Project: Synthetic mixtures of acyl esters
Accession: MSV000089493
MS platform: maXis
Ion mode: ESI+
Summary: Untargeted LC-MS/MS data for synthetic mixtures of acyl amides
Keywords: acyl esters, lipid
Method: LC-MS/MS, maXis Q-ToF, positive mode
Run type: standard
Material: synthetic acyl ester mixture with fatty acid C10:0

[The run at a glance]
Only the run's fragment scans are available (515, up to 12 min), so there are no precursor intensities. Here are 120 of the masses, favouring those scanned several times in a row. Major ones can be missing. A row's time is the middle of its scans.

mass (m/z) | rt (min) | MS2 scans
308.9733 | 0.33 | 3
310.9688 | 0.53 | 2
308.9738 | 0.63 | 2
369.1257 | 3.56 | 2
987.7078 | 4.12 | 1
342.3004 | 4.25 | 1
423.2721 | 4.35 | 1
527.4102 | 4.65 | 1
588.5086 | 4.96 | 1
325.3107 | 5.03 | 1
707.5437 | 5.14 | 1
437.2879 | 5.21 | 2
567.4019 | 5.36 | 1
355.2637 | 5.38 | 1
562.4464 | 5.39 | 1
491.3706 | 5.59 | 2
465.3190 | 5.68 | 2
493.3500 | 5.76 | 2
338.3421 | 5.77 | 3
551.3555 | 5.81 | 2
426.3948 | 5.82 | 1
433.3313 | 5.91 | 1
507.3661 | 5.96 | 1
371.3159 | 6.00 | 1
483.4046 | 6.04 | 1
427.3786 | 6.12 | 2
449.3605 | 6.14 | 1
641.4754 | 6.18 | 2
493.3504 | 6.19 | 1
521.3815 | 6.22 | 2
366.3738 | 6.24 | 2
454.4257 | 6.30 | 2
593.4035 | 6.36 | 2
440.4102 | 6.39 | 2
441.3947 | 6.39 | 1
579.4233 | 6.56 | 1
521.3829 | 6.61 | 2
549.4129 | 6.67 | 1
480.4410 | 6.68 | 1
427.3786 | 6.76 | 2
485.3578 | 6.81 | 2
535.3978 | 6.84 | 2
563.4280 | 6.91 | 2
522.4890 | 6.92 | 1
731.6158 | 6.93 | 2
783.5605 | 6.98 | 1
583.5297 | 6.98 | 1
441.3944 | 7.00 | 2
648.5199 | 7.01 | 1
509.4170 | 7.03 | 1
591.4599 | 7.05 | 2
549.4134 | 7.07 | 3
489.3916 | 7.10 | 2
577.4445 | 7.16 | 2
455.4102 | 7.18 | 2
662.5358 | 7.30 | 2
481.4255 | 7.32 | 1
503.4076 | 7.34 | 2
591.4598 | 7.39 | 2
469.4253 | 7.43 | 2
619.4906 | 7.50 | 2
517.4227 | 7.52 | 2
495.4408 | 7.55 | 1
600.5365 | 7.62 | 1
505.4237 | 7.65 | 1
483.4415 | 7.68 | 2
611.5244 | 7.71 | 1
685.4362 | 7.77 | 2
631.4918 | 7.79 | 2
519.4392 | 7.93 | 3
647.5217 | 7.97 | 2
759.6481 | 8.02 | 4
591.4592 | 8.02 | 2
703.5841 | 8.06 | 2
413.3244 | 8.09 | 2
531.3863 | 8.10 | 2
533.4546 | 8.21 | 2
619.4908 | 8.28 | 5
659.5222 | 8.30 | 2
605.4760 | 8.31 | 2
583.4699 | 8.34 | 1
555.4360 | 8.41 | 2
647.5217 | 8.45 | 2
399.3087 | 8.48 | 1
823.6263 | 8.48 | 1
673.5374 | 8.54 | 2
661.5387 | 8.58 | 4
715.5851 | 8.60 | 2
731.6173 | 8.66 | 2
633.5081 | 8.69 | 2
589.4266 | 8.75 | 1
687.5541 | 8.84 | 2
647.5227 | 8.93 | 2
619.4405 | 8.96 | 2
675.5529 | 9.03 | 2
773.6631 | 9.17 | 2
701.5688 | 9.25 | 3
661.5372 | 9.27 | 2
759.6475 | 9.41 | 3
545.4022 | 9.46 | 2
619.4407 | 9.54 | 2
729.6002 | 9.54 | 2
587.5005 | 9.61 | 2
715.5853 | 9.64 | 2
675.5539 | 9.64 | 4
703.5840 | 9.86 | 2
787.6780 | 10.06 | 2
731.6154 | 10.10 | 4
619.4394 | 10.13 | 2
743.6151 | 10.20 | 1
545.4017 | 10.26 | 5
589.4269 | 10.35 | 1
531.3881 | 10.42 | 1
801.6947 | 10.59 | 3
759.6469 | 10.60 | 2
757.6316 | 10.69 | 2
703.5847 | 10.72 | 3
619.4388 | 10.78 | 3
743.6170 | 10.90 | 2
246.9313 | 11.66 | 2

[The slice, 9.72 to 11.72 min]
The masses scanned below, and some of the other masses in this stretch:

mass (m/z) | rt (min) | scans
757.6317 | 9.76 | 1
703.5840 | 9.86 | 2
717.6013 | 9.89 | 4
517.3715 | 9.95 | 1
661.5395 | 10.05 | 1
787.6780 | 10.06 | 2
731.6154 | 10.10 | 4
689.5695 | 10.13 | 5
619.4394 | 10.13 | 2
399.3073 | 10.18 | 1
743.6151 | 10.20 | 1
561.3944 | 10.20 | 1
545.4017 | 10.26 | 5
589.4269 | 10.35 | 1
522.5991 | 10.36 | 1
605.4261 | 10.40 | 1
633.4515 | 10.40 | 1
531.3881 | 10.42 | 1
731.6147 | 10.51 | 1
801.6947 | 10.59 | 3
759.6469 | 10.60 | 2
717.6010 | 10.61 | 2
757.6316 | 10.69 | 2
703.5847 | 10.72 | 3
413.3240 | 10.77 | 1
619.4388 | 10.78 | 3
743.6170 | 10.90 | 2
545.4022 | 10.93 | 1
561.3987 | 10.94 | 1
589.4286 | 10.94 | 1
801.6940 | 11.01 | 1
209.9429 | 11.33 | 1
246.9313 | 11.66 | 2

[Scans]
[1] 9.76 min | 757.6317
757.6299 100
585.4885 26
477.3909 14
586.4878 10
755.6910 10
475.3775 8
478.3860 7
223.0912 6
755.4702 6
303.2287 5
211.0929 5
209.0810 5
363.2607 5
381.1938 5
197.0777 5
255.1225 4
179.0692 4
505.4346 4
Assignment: Tentative composition C46H86NaO6+. This scan alone may not settle the call.

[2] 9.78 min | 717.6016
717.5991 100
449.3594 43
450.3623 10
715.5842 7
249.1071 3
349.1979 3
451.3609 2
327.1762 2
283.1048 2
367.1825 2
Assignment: Tentative composition C45H81O6+. This scan alone may not settle the call.

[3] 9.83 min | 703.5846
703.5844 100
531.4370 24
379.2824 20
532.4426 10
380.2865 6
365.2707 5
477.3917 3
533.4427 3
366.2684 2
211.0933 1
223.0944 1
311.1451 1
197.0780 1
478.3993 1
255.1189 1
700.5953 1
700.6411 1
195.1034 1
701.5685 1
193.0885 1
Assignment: Ion C42H80NaO6+, likely [M+Na]+ of C42H80O6; structure open. This scan alone may not settle the call. Confidence 0.89.
Possible structures for C42H80O6 [M+Na]+ (probability):
2,2-bis(dodecanoyloxymethyl)butyl dodecanoate, CCCCCCCCCCCC(=O)OCC(CC)(COC(=O)CCCCCCCCCCC)COC(=O)CCCCCCCCCCC 0.16
something else 0.84
Peaks:
197.0780 = C8H14NaO4+
211.0933 = C9H16NaO4+
223.0944 = C10H16NaO4+
379.2824 = C21H40NaO4+
531.4370 = C32H60NaO4+ (C10H20O2 lost)
703.5844 = C42H80NaO6+ (precursor)

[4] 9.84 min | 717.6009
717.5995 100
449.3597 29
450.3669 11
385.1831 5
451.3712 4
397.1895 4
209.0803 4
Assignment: Tentative composition C45H81O6+. This scan alone may not settle the call.

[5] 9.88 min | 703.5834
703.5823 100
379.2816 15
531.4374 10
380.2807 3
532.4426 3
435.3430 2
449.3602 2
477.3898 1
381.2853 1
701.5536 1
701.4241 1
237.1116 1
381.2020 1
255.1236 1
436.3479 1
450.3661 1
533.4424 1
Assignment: Ion C42H80NaO6+, likely [M+Na]+ of C42H80O6; structure open. This scan alone may not settle the call. Confidence 0.85.
Possible structures for C42H80O6 [M+Na]+ (probability):
2,2-bis(dodecanoyloxymethyl)butyl dodecanoate, CCCCCCCCCCCC(=O)OCC(CC)(COC(=O)CCCCCCCCCCC)COC(=O)CCCCCCCCCCC 0.16
something else 0.84
Peaks:
237.1116 = C13H17O4+
379.2816 = C21H40NaO4+
435.3430 = C25H48NaO4+
449.3602 = C26H50NaO4+
477.3898 = C28H54NaO4+
531.4374 = C32H60NaO4+ (C10H20O2 lost)
703.5823 = C42H80NaO6+ (precursor)

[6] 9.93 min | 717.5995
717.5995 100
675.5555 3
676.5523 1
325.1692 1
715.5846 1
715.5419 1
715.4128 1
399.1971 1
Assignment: Tentative composition C43H82NaO6+. This scan alone may not settle the call.

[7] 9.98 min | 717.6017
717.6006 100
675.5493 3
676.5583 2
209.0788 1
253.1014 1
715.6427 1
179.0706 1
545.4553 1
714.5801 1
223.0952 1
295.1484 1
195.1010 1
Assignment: Ion formula C43H82NaO6+; adduct and structure open. This scan alone may not settle the call.

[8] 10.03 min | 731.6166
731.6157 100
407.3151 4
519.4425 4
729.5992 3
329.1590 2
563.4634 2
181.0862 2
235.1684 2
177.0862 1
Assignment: Tentative composition C44H84NaO6+. This scan alone may not settle the call.

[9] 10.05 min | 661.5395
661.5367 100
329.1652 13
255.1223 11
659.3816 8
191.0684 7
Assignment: Tentative composition C39H74NaO6+. This scan alone may not settle the call.

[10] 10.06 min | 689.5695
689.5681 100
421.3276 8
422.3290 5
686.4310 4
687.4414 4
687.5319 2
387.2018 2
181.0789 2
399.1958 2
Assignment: Tentative composition C41H78NaO6+. This scan alone may not settle the call.

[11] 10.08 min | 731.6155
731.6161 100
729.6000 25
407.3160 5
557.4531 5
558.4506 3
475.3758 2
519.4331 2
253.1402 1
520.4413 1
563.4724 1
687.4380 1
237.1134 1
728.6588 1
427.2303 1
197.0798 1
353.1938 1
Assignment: Tentative composition C44H84NaO6+. This scan alone may not settle the call.

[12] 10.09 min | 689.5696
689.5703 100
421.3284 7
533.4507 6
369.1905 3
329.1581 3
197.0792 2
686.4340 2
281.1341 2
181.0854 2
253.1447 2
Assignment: Tentative composition C41H78NaO6+. This scan alone may not settle the call.

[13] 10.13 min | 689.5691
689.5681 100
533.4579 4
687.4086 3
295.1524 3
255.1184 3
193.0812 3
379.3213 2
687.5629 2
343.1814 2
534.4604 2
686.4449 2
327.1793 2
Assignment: Tentative composition C41H78NaO6+. This scan alone may not settle the call.

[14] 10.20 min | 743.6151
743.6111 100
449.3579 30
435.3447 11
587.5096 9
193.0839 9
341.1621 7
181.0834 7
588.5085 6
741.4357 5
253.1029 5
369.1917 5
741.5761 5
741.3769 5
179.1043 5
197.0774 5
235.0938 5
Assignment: Tentative composition C45H84NaO6+. This scan alone may not settle the call.

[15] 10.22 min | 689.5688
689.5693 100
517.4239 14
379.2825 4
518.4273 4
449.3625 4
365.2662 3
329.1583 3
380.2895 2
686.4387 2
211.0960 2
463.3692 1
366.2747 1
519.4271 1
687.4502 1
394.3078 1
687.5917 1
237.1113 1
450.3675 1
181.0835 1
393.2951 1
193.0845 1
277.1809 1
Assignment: Ion C41H78NaO6+, likely [M+Na]+ of C41H78O6; structure open. This scan alone may not settle the call. Confidence 0.74.
Peaks:
181.0835 = C8H14NaO3+
211.0960 = C11H15O4+
237.1113 = C13H17O4+
365.2662 = C20H38NaO4+
379.2825 = C21H40NaO4+
449.3625 = C28H49O4+
517.4239 = C31H58NaO4+ (C10H20O2 lost)
689.5693 = C41H78NaO6+ (precursor)

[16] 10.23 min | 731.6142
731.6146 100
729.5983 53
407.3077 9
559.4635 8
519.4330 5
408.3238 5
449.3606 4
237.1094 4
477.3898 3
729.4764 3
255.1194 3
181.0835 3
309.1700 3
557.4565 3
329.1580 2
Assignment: Tentative composition C44H84NaO6+. This scan alone may not settle the call.

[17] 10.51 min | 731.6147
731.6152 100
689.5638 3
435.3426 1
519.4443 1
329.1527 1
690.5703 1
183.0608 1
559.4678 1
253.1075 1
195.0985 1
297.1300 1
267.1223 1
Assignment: Tentative composition C44H84NaO6+. This scan alone may not settle the call.

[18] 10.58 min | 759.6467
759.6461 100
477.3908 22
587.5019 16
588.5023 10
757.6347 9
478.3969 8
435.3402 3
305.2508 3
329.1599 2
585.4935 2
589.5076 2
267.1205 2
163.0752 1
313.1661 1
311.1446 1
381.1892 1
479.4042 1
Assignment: Tentative composition C46H88NaO6+.
Peaks:
163.0752 = C10H11O2+
267.1205 = C12H20NaO5+
477.3908 = C28H54NaO4+
587.5019 = C36H68NaO4+ (C10H20O2 lost)
759.6461 = C46H88NaO6+ (precursor)

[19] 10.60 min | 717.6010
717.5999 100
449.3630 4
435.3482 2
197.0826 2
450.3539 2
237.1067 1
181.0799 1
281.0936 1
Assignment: Tentative composition C43H82NaO6+. This scan alone may not settle the call.

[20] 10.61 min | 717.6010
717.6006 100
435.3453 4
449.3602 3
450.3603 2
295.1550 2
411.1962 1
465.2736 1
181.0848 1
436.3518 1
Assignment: Tentative composition C43H82NaO6+. Confidence 0.71.
Peaks:
181.0848 = C10H13O3+
449.3602 = C26H50NaO4+
717.6006 = C43H82NaO6+ (precursor)

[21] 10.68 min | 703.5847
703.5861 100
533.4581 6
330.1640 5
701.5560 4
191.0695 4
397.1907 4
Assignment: Ion formula C42H80NaO6+; adduct and structure open. This scan alone may not settle the call.

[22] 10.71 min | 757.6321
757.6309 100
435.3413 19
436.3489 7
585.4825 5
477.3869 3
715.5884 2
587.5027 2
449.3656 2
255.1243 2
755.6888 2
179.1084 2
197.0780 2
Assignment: Tentative composition C46H86NaO6+. This scan alone may not settle the call.

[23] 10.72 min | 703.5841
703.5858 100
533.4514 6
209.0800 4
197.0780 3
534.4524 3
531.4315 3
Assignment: Tentative composition C42H80NaO6+.

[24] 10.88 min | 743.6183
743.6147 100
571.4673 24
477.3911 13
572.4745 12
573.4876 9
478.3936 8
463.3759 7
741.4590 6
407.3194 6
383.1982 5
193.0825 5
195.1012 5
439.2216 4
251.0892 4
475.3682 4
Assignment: Tentative composition C47H83O6+.

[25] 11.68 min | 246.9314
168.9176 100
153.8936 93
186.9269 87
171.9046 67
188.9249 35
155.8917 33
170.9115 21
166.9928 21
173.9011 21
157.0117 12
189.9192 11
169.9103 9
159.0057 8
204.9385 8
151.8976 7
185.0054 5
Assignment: Reads as inorganic or metal-containing ion. Confidence 0.80.

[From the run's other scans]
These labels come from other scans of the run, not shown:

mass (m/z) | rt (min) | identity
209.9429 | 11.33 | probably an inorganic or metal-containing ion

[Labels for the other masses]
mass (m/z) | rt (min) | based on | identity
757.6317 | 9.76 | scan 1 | tentatively C46H86NaO6+
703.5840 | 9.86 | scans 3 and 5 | probably C42H80O6 [M+Na]+
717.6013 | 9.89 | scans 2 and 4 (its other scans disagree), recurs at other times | tentatively C45H81O6+ (perhaps background, or a peak's tail)
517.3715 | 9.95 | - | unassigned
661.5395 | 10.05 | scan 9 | tentatively C39H74NaO6+
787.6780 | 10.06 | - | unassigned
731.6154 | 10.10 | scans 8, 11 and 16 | tentatively C44H84NaO6+
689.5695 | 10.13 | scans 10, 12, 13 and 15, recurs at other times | probably C41H78O6 [M+Na]+ (perhaps background, or a peak's tail)
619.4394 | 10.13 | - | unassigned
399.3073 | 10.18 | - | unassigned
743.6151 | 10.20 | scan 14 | tentatively C45H84NaO6+
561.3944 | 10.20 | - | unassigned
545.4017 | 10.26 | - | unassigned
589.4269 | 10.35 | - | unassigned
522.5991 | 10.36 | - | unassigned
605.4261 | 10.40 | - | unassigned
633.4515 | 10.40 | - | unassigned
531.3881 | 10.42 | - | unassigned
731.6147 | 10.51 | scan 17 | tentatively C44H84NaO6+
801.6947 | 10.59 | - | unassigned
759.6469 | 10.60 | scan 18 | tentatively C46H88NaO6+
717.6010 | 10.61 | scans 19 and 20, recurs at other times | tentatively C43H82NaO6+ (perhaps background, or a peak's tail)
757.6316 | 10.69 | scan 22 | tentatively C46H86NaO6+
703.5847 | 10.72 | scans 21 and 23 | probably C42H80NaO6+
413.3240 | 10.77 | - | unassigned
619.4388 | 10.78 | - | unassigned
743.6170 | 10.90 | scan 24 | tentatively C47H83O6+
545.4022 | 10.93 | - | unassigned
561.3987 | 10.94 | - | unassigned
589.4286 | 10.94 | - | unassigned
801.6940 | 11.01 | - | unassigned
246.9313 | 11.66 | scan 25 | probably an inorganic or metal-containing ion